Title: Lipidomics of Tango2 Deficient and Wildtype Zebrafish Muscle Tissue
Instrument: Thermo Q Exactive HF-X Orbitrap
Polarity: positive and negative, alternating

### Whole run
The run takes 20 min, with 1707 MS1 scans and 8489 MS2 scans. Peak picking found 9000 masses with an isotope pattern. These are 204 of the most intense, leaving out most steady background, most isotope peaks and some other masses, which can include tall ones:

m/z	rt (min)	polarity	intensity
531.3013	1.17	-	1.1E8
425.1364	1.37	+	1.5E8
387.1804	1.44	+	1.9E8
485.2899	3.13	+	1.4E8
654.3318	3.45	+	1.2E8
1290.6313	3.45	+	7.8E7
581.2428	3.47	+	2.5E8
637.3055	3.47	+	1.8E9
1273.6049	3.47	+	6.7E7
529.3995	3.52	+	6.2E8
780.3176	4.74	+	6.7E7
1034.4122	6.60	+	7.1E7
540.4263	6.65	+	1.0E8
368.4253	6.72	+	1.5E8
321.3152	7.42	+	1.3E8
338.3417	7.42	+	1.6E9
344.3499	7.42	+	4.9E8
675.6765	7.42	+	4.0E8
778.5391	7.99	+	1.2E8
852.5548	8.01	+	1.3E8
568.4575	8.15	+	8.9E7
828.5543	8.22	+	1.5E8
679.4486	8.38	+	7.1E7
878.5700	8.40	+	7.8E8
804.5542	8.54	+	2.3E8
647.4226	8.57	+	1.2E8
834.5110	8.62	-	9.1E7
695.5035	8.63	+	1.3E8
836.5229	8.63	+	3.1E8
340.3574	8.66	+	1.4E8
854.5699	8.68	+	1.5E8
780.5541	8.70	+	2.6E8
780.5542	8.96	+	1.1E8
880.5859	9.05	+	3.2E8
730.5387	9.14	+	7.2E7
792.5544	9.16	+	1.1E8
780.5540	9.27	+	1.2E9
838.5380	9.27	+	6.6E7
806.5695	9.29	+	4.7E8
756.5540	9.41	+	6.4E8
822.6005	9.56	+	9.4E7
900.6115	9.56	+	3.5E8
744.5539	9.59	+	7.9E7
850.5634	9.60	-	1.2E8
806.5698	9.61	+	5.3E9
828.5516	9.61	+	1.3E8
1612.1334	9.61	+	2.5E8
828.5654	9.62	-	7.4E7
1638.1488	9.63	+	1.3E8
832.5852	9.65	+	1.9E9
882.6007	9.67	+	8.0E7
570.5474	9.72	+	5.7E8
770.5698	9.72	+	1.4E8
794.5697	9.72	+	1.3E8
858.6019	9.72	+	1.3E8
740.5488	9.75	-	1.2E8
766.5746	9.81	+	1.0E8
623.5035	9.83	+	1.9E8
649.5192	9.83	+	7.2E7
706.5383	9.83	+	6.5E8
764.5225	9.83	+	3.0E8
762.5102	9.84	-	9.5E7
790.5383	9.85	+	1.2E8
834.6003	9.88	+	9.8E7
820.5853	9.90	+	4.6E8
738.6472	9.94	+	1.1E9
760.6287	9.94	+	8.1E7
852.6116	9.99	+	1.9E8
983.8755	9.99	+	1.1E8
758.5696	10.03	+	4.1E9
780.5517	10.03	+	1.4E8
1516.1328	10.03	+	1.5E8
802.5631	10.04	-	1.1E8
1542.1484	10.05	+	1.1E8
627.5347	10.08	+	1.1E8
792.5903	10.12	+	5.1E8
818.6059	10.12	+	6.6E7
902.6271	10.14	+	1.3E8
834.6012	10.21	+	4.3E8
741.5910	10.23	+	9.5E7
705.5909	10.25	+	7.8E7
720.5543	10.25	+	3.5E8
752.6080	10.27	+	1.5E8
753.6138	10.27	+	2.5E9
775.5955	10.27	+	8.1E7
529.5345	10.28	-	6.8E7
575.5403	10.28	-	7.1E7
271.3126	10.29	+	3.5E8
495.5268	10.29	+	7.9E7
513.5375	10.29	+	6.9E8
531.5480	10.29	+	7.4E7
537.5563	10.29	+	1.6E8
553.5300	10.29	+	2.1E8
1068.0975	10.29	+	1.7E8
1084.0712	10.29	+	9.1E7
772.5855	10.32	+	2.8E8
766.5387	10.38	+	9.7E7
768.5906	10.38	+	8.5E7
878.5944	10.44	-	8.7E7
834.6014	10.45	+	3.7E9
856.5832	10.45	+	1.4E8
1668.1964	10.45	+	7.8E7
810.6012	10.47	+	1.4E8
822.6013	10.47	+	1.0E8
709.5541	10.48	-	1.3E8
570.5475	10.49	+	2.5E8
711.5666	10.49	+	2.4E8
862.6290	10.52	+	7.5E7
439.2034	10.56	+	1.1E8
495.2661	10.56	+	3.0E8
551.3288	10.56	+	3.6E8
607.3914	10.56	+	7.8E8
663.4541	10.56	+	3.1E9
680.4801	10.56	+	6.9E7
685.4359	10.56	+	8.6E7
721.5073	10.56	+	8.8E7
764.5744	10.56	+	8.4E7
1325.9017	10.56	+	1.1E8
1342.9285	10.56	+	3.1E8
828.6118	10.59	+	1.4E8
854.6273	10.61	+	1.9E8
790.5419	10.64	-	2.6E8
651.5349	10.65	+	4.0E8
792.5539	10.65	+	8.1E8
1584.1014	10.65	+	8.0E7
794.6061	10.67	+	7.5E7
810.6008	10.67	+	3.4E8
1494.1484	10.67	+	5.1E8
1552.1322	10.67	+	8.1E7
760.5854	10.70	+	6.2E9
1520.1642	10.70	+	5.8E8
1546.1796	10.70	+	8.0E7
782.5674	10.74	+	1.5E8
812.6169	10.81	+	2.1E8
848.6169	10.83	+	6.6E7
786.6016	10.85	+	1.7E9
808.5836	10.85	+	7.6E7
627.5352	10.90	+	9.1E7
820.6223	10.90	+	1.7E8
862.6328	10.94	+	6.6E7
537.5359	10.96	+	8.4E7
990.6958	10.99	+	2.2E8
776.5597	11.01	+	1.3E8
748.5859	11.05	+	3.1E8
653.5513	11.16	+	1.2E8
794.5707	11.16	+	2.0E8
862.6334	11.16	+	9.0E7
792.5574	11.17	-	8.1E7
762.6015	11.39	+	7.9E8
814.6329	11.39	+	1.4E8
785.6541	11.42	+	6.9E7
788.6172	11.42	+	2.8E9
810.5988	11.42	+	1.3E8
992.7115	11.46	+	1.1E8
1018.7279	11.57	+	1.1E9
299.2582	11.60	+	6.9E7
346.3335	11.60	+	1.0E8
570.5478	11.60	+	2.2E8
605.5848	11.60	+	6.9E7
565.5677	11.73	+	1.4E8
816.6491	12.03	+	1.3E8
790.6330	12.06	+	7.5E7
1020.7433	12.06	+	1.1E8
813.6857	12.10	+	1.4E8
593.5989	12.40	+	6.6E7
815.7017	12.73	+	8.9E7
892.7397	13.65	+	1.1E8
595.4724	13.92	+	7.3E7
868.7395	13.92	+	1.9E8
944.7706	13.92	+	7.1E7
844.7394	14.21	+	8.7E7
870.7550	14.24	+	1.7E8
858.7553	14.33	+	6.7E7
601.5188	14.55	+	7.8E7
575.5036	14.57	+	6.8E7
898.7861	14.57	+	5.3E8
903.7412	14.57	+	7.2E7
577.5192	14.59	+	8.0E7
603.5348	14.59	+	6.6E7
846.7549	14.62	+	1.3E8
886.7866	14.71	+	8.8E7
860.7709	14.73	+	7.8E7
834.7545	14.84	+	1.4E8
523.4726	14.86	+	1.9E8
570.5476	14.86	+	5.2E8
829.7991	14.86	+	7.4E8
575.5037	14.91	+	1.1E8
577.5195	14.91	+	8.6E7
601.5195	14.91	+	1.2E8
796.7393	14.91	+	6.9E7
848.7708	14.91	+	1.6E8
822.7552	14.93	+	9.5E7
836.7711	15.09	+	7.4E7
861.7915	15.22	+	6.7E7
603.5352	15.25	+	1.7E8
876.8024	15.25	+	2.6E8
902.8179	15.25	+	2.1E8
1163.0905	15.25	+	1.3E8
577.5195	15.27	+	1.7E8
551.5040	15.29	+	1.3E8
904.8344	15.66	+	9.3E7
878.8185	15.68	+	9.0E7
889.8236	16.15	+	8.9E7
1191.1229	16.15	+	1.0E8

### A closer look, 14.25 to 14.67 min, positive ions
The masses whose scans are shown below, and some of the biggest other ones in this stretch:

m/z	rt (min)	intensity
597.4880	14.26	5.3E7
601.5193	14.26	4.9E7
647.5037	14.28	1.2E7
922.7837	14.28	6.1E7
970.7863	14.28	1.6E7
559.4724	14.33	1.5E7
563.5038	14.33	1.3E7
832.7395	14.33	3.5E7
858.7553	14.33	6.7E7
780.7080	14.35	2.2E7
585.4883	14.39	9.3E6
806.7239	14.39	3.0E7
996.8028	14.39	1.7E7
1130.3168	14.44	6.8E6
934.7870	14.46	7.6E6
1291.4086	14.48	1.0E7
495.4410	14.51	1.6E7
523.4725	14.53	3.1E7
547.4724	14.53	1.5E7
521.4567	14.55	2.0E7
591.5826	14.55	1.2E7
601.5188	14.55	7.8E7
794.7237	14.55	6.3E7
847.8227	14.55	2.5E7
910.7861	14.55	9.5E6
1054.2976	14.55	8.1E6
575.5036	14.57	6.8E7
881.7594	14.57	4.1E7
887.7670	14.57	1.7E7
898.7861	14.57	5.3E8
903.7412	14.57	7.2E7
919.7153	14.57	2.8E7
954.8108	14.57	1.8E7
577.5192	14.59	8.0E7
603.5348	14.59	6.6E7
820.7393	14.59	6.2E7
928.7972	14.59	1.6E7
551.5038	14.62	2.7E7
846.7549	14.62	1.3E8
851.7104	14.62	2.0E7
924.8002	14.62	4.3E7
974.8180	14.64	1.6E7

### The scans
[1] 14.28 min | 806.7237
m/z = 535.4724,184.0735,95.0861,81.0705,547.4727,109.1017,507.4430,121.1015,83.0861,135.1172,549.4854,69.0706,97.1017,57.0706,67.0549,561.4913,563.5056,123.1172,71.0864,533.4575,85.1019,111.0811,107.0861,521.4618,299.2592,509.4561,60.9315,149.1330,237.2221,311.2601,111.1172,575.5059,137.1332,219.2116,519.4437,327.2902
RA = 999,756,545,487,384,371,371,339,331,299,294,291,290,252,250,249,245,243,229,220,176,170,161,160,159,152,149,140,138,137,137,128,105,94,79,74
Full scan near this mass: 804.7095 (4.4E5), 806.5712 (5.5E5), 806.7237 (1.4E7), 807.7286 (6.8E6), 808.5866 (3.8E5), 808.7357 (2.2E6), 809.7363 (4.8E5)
triacylglycerol; TG 47:2; C50H92O6; [M+NH4]+. Only the total of carbons and double bonds is known.
Peak assignments:
  57.0706 = C4H9+
  67.0549 = C5H7+
  69.0706 = C5H9+
  71.0864 = C5H11+
  81.0705 = C6H9+
  83.0861 = C6H11+
  85.1019 = C6H13+
  95.0861 = C7H11+
  97.1017 = C7H13+
  107.0861 = C8H11+
  109.1017 = C8H13+
  111.0811 = C7H11O+
  111.1172 = C8H15+
  121.1015 = C9H13+
  123.1172 = C9H15+
  135.1172 = C10H15+
  137.1332 = C10H17+
  149.1330 = C11H17+
  219.2116 = C16H27+
  237.2221 = C16H29O+
  299.2592 = C18H35O3+
  311.2601 = C19H35O3+
  327.2902 = C20H39O3+
  507.4430 = C32H59O4+
  519.4437 = C33H59O4+
  533.4575 = C34H61O4+
  535.4724 = C34H63O4+
  547.4727 = C35H63O4+
  561.4913 = C36H65O4+
  563.5056 = C36H67O4+
  575.5059 = C37H67O4+

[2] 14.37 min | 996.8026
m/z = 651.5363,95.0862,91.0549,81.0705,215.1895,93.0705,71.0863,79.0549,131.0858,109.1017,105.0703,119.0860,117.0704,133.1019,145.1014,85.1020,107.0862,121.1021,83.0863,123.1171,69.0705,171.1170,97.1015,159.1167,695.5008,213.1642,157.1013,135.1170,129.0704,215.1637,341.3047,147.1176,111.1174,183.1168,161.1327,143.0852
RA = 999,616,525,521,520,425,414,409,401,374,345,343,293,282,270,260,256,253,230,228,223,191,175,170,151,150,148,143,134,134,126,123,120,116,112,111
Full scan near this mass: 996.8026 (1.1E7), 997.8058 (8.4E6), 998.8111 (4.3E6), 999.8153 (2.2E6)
Ion formula C65H106NO6+; adduct and structure open. Likely class: Glycerolipids.
Peak assignments:
  69.0705 = C5H9+
  71.0863 = C5H11+
  79.0549 = C6H7+
  81.0705 = C6H9+
  83.0863 = C6H11+
  85.1020 = C6H13+
  91.0549 = C7H7+
  93.0705 = C7H9+
  95.0862 = C7H11+
  97.1015 = C7H13+
  105.0703 = C8H9+
  107.0862 = C8H11+
  109.1017 = C8H13+
  111.1174 = C8H15+
  117.0704 = C9H9+
  119.0860 = C9H11+
  121.1021 = C9H13+
  123.1171 = C9H15+
  129.0704 = C10H9+
  131.0858 = C10H11+
  133.1019 = C10H13+
  135.1170 = C10H15+
  143.0852 = C11H11+
  145.1014 = C11H13+
  147.1176 = C11H15+
  157.1013 = C12H13+
  159.1167 = C12H15+
  161.1327 = C12H17+
  171.1170 = C13H15+
  183.1168 = C14H15+
  213.1642 = C16H21+
  651.5363 = C43H71O4+

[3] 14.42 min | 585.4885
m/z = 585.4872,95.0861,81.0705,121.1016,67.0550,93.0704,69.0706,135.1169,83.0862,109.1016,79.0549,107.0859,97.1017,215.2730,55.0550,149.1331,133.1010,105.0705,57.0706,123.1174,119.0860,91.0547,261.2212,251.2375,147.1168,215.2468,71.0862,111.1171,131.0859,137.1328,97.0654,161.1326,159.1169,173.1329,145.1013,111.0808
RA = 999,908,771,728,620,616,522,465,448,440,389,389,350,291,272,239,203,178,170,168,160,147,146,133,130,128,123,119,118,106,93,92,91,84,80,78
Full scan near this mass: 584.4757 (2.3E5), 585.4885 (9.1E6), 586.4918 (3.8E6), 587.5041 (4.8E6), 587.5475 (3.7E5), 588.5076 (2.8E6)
Ion formula C38H65O4+; adduct and structure open. Likely class: Glycerolipids.
Peak assignments:
  55.0550 = C4H7+
  57.0706 = C4H9+
  67.0550 = C5H7+
  69.0706 = C5H9+
  71.0862 = C5H11+
  79.0549 = C6H7+
  81.0705 = C6H9+
  83.0862 = C6H11+
  91.0547 = C7H7+
  93.0704 = C7H9+
  95.0861 = C7H11+
  97.0654 = C6H9O+
  97.1017 = C7H13+
  105.0705 = C8H9+
  107.0859 = C8H11+
  109.1016 = C8H13+
  111.0808 = C7H11O+
  111.1171 = C8H15+
  119.0860 = C9H11+
  121.1016 = C9H13+
  123.1174 = C9H15+
  131.0859 = C10H11+
  133.1010 = C10H13+
  135.1169 = C10H15+
  137.1328 = C10H17+
  145.1013 = C11H13+
  147.1168 = C11H15+
  149.1331 = C11H17+
  159.1169 = C12H15+
  161.1326 = C12H17+
  173.1329 = C13H17+
  251.2375 = C17H31O+
  585.4872 = C38H65O4+ (precursor)

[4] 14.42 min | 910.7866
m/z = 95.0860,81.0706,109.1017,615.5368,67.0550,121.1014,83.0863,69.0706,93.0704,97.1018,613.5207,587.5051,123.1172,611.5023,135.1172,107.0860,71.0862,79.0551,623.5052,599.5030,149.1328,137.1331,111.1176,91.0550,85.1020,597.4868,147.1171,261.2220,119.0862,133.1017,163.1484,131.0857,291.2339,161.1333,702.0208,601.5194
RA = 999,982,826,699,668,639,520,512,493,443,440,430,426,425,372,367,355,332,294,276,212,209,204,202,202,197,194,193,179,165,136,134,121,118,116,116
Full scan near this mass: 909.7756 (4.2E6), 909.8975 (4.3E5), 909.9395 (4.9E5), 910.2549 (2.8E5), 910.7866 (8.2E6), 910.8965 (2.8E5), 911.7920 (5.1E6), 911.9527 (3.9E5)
triacylglycerol; TG 55:6; C58H100O6; [M+NH4]+.
Peak assignments:
  67.0550 = C5H7+
  69.0706 = C5H9+
  71.0862 = C5H11+
  79.0551 = C6H7+
  81.0706 = C6H9+
  83.0863 = C6H11+
  85.1020 = C6H13+
  91.0550 = C7H7+
  93.0704 = C7H9+
  95.0860 = C7H11+
  97.1018 = C7H13+
  107.0860 = C8H11+
  109.1017 = C8H13+
  111.1176 = C8H15+
  119.0862 = C9H11+
  121.1014 = C9H13+
  123.1172 = C9H15+
  131.0857 = C10H11+
  133.1017 = C10H13+
  135.1172 = C10H15+
  137.1331 = C10H17+
  147.1171 = C11H15+
  149.1328 = C11H17+
  161.1333 = C12H17+
  163.1484 = C12H19+
  261.2220 = C18H29O+
  291.2339 = C19H31O2+
  587.5051 = C38H67O4+
  601.5194 = C39H69O4+
  613.5207 = C40H69O4+
  615.5368 = C40H71O4+
  623.5052 = C41H67O4+

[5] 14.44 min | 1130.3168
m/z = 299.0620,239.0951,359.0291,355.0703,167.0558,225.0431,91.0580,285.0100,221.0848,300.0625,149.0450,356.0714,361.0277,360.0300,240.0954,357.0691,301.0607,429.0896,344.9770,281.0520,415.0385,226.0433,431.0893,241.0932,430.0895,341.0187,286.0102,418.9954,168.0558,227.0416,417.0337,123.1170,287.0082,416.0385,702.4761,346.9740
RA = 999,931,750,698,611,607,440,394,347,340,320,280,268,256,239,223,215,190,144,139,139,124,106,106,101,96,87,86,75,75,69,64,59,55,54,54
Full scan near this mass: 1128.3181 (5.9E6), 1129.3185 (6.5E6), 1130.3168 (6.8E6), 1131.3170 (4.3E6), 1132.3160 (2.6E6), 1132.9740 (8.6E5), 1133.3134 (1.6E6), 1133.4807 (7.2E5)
By mass alone: 168.0558 C10H6N3+, 123.1170 C9H15+.

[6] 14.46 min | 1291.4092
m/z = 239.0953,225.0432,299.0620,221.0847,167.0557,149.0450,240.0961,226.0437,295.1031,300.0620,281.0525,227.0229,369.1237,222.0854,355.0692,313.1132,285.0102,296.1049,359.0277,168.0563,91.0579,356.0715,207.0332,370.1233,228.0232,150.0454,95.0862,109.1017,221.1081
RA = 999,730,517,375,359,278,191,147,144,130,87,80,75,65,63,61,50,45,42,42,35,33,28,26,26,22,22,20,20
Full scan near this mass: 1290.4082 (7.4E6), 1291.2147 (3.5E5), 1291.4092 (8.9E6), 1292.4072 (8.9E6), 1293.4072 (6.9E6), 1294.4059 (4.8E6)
Reads as siloxane background ion.

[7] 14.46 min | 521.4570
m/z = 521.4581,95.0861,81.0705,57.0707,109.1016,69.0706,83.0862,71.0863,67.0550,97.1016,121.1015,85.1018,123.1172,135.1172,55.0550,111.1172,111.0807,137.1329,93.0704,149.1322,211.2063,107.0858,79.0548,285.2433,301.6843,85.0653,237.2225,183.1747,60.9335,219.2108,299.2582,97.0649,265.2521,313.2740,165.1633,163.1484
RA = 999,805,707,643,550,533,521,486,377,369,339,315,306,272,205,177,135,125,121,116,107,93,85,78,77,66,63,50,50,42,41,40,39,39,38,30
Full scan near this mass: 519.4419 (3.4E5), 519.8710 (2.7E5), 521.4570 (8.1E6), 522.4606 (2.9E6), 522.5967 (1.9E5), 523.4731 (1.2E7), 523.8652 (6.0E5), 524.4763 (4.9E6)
Ion formula C33H61O4+; adduct and structure open. Likely class: Glycerolipids.
Peak assignments:
  55.0550 = C4H7+
  57.0707 = C4H9+
  67.0550 = C5H7+
  69.0706 = C5H9+
  71.0863 = C5H11+
  79.0548 = C6H7+
  81.0705 = C6H9+
  83.0862 = C6H11+
  85.0653 = C5H9O+
  85.1018 = C6H13+
  93.0704 = C7H9+
  95.0861 = C7H11+
  97.0649 = C6H9O+
  97.1016 = C7H13+
  107.0858 = C8H11+
  109.1016 = C8H13+
  111.0807 = C7H11O+
  111.1172 = C8H15+
  121.1015 = C9H13+
  123.1172 = C9H15+
  135.1172 = C10H15+
  137.1329 = C10H17+
  149.1322 = C11H17+
  183.1747 = C12H23O+
  211.2063 = C14H27O+
  219.2108 = C16H27+
  237.2225 = C16H29O+
  285.2433 = C17H33O3+
  299.2582 = C18H35O3+
  313.2740 = C19H37O3+
  521.4581 = C33H61O4+ (precursor)

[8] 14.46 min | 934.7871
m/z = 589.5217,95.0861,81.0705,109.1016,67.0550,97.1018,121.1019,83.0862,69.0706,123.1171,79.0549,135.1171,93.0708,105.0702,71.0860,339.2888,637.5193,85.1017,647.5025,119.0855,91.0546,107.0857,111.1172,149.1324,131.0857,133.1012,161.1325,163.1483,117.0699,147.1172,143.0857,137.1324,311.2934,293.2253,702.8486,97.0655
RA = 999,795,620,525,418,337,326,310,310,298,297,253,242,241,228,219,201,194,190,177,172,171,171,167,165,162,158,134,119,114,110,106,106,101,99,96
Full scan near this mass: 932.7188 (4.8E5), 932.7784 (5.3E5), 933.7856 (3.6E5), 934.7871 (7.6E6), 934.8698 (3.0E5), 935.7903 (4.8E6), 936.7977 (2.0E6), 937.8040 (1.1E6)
Level 3: TG 57:8 | C60H100O6 | [M+NH4]+.
Peak assignments:
  67.0550 = C5H7+
  69.0706 = C5H9+
  71.0860 = C5H11+
  79.0549 = C6H7+
  81.0705 = C6H9+
  83.0862 = C6H11+
  85.1017 = C6H13+
  91.0546 = C7H7+
  93.0708 = C7H9+
  95.0861 = C7H11+
  97.0655 = C6H9O+
  97.1018 = C7H13+
  105.0702 = C8H9+
  107.0857 = C8H11+
  109.1016 = C8H13+
  111.1172 = C8H15+
  117.0699 = C9H9+
  119.0855 = C9H11+
  121.1019 = C9H13+
  123.1171 = C9H15+
  131.0857 = C10H11+
  133.1012 = C10H13+
  135.1171 = C10H15+
  137.1324 = C10H17+
  143.0857 = C11H11+
  147.1172 = C11H15+
  149.1324 = C11H17+
  161.1325 = C12H17+
  163.1483 = C12H19+
  589.5217 = C38H69O4+
  637.5193 = C42H69O4+

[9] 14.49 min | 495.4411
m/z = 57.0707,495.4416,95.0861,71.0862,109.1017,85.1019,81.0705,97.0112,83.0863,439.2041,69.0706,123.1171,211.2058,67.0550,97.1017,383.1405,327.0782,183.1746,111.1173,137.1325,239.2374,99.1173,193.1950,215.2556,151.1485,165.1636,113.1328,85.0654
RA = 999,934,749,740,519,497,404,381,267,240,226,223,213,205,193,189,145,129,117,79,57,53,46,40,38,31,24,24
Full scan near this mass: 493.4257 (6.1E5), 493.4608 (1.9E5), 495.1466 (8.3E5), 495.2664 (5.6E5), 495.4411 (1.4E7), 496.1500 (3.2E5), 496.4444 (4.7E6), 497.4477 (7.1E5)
Ion formula C31H59O4+; adduct and structure open. Likely class: Glycerolipids.
Peak assignments:
  57.0707 = C4H9+
  67.0550 = C5H7+
  69.0706 = C5H9+
  71.0862 = C5H11+
  81.0705 = C6H9+
  83.0863 = C6H11+
  85.1019 = C6H13+
  95.0861 = C7H11+
  97.1017 = C7H13+
  99.1173 = C7H15+
  109.1017 = C8H13+
  111.1173 = C8H15+
  123.1171 = C9H15+
  137.1325 = C10H17+
  183.1746 = C12H23O+
  193.1950 = C14H25+
  211.2058 = C14H27O+
  239.2374 = C16H31O+
  495.4416 = C31H59O4+ (precursor)

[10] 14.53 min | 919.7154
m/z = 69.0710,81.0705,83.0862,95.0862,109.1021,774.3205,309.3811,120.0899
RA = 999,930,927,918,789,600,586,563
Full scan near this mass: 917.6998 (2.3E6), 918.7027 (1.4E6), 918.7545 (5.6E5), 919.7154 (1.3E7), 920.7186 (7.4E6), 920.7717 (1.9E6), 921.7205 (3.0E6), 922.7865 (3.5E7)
Tentative composition C57H100KO6+.
Peak assignments:
  69.0710 = C5H9+
  81.0705 = C6H9+
  83.0862 = C6H11+
  95.0862 = C7H11+
  109.1021 = C8H13+

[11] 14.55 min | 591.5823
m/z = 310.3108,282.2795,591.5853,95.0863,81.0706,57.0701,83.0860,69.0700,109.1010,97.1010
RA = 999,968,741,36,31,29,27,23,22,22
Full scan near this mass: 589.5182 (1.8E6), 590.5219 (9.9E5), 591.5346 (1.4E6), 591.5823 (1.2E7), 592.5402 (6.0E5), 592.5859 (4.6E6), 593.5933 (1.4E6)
Tentative composition C38H75N2O2+.
Peak assignments:
  282.2795 = C18H36NO+
  310.3108 = C20H40NO+
  591.5853 = C38H75N2O2+ (precursor)

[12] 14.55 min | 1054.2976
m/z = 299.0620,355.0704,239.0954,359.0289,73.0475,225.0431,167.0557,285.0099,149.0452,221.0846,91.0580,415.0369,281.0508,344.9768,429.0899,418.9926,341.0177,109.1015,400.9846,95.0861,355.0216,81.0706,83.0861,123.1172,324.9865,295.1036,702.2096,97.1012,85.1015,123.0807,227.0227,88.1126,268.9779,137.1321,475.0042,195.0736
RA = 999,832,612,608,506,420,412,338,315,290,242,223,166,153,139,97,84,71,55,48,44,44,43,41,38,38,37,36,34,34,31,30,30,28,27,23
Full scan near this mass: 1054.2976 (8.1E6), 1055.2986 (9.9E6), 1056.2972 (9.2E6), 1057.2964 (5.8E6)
By mass alone: 149.0452 C5H9O5+, 109.1015 C8H13+.

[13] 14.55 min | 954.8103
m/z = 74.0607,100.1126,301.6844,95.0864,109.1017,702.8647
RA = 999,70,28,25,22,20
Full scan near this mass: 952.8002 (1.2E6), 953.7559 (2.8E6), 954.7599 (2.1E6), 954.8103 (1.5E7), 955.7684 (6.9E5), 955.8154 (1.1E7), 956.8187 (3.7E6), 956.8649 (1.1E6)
By mass alone: 100.1126 C6H14N+, 74.0607 C3H8NO+.

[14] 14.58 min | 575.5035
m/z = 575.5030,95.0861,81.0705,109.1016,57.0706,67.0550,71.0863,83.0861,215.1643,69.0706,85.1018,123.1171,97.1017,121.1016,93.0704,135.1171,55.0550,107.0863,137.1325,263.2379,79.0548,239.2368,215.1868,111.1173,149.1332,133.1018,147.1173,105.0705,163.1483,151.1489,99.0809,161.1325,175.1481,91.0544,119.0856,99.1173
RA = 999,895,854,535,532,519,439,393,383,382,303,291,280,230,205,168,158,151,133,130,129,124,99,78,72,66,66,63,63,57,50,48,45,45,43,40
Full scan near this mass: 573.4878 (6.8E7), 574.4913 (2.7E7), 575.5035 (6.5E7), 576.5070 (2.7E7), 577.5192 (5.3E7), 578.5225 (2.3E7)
Ion formula C37H67O4+; adduct and structure open. Likely class: Glycerolipids.
Peak assignments:
  55.0550 = C4H7+
  57.0706 = C4H9+
  67.0550 = C5H7+
  69.0706 = C5H9+
  71.0863 = C5H11+
  79.0548 = C6H7+
  81.0705 = C6H9+
  83.0861 = C6H11+
  85.1018 = C6H13+
  91.0544 = C7H7+
  93.0704 = C7H9+
  95.0861 = C7H11+
  97.1017 = C7H13+
  99.0809 = C6H11O+
  99.1173 = C7H15+
  105.0705 = C8H9+
  107.0863 = C8H11+
  109.1016 = C8H13+
  111.1173 = C8H15+
  119.0856 = C9H11+
  121.1016 = C9H13+
  123.1171 = C9H15+
  133.1018 = C10H13+
  135.1171 = C10H15+
  137.1325 = C10H17+
  147.1173 = C11H15+
  149.1332 = C11H17+
  151.1489 = C11H19+
  161.1325 = C12H17+
  163.1483 = C12H19+
  175.1481 = C13H19+
  215.1643 = C12H23O3+
  263.2379 = C18H31O+
  575.5030 = C37H67O4+ (precursor)

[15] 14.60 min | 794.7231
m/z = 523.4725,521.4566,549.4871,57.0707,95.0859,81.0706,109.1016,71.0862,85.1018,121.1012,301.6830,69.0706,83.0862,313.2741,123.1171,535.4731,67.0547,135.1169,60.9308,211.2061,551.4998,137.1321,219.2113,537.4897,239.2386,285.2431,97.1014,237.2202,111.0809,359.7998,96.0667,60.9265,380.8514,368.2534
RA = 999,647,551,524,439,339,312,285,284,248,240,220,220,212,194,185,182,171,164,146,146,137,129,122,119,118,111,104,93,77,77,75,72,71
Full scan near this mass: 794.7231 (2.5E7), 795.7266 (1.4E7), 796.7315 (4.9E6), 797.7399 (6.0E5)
Level 3: TG 46:1 | C49H92O6 | [M+NH4]+.
Peak assignments:
  57.0707 = C4H9+
  67.0547 = C5H7+
  69.0706 = C5H9+
  71.0862 = C5H11+
  81.0706 = C6H9+
  83.0862 = C6H11+
  85.1018 = C6H13+
  95.0859 = C7H11+
  97.1014 = C7H13+
  109.1016 = C8H13+
  111.0809 = C7H11O+
  121.1012 = C9H13+
  123.1171 = C9H15+
  135.1169 = C10H15+
  137.1321 = C10H17+
  211.2061 = C14H27O+
  219.2113 = C16H27+
  239.2386 = C16H31O+
  285.2431 = C17H33O3+
  313.2741 = C19H37O3+
  521.4566 = C33H61O4+
  523.4725 = C33H63O4+
  535.4731 = C34H63O4+
  537.4897 = C34H65O4+

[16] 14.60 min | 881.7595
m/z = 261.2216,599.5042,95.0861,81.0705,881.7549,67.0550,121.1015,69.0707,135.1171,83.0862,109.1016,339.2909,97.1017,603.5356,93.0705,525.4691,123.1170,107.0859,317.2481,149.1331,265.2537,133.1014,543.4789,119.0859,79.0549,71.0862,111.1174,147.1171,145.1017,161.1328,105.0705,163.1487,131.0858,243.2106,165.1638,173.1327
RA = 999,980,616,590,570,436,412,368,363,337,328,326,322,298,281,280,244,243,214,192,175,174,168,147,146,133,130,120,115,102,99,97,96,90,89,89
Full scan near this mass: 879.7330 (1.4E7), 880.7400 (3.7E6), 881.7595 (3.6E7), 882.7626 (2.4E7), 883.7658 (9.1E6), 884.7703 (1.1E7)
Appears at about the same time as scan 10, and together they fit one molecule, C57H100O6, as [M+K]+ there and [M+H]+ here. The ion is then C57H101O6+.
Peak assignments:
  67.0550 = C5H7+
  69.0707 = C5H9+
  71.0862 = C5H11+
  79.0549 = C6H7+
  81.0705 = C6H9+
  83.0862 = C6H11+
  93.0705 = C7H9+
  95.0861 = C7H11+
  97.1017 = C7H13+
  105.0705 = C8H9+
  107.0859 = C8H11+
  109.1016 = C8H13+
  111.1174 = C8H15+
  119.0859 = C9H11+
  121.1015 = C9H13+
  123.1170 = C9H15+
  131.0858 = C10H11+
  133.1014 = C10H13+
  135.1171 = C10H15+
  145.1017 = C11H13+
  147.1171 = C11H15+
  149.1331 = C11H17+
  161.1328 = C12H17+
  163.1487 = C12H19+
  165.1638 = C12H21+
  173.1327 = C13H17+
  261.2216 = C18H29O+
  265.2537 = C18H33O+
  317.2481 = C21H33O2+
  339.2909 = C21H39O3+
  599.5042 = C39H67O4+
  603.5356 = C39H71O4+
  881.7549 = C57H101O6+ (precursor)

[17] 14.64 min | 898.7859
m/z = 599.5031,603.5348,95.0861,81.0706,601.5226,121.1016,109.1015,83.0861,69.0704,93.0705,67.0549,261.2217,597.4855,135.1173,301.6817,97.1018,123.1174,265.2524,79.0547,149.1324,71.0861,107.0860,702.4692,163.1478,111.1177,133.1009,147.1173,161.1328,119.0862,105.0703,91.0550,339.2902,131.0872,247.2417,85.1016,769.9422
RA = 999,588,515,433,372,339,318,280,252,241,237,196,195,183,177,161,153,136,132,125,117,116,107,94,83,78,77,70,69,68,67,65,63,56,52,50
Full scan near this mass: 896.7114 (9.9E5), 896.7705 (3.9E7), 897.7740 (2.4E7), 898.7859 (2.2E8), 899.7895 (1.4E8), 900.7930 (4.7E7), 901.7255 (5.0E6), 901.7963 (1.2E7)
Appears at about the same time as scan 16, and together they fit one molecule, C57H100O6, as [M+H]+ there and [M+NH4]+ here. [M+NH4]+ of TG 54:5, C57H100O6 (rule-based lipid annotation).
Peak assignments:
  67.0549 = C5H7+
  69.0704 = C5H9+
  71.0861 = C5H11+
  79.0547 = C6H7+
  81.0706 = C6H9+
  83.0861 = C6H11+
  85.1016 = C6H13+
  91.0550 = C7H7+
  93.0705 = C7H9+
  95.0861 = C7H11+
  97.1018 = C7H13+
  105.0703 = C8H9+
  107.0860 = C8H11+
  109.1015 = C8H13+
  111.1177 = C8H15+
  119.0862 = C9H11+
  121.1016 = C9H13+
  123.1174 = C9H15+
  133.1009 = C10H13+
  135.1173 = C10H15+
  147.1173 = C11H15+
  149.1324 = C11H17+
  161.1328 = C12H17+
  261.2217 = C18H29O+
  339.2902 = C21H39O3+
  601.5226 = C39H69O4+

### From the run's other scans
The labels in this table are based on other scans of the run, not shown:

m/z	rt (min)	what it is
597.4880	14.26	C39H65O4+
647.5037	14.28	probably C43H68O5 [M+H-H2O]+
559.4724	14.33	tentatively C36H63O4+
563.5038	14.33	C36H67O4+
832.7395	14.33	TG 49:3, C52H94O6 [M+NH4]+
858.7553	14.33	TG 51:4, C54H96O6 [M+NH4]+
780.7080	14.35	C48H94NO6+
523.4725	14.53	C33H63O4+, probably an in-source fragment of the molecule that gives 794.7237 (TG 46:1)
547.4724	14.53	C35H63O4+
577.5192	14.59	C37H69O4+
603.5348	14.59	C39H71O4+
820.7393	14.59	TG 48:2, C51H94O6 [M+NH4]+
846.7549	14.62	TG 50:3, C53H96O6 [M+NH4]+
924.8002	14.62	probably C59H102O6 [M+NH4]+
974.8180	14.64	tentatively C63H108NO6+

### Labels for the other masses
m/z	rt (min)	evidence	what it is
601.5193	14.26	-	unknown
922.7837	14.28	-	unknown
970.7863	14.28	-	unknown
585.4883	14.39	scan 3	C38H65O4+
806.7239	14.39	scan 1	TG 47:2, C50H92O6 [M+NH4]+
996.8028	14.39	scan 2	C65H106NO6+
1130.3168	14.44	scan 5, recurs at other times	unknown (perhaps background, or a peak's tail)
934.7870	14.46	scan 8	TG 57:8, C60H100O6 [M+NH4]+
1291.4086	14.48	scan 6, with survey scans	probably an isotope peak of 1290.4078
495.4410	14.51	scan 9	C31H59O4+
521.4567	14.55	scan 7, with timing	C33H61O4+, probably an in-source fragment of the molecule that gives 794.7237 (TG 46:1)
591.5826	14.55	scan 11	tentatively C38H75N2O2+
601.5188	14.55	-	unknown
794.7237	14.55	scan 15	TG 46:1, C49H92O6 [M+NH4]+
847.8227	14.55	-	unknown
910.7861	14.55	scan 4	TG 55:6, C58H100O6 [M+NH4]+
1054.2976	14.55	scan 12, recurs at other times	unknown (perhaps background, or a peak's tail)
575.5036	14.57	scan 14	C37H67O4+
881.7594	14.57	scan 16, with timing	probably [M+H]+ of the molecule that gives 898.7861 (TG 54:5)
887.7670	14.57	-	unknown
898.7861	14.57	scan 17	TG 54:5, C57H100O6 [M+NH4]+
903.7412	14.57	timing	probably [M+Na]+ of the molecule that gives 898.7861 (TG 54:5)
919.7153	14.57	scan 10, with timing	probably [M+K]+ of the molecule that gives 898.7861 (TG 54:5)
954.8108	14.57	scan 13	unknown
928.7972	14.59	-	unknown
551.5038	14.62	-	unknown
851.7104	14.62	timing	probably [M+Na]+ of the molecule that gives 846.7549 (TG 50:3)

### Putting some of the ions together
- At 14.55 min, 3 masses probably come from one molecule, TG 46:1 (C49H92O6): 794.7237 [M+NH4]+, 521.4567 fragment and 523.4725 fragment.
- At 14.57 min, 4 masses probably come from one molecule, TG 54:5 (C57H100O6): 898.7861 [M+NH4]+, 881.7594 [M+H]+, 903.7412 [M+Na]+ and 919.7153 [M+K]+.
- At 14.62 min, 2 masses probably come from one molecule, TG 50:3 (C53H96O6): 846.7549 [M+NH4]+ and 851.7104 [M+Na]+.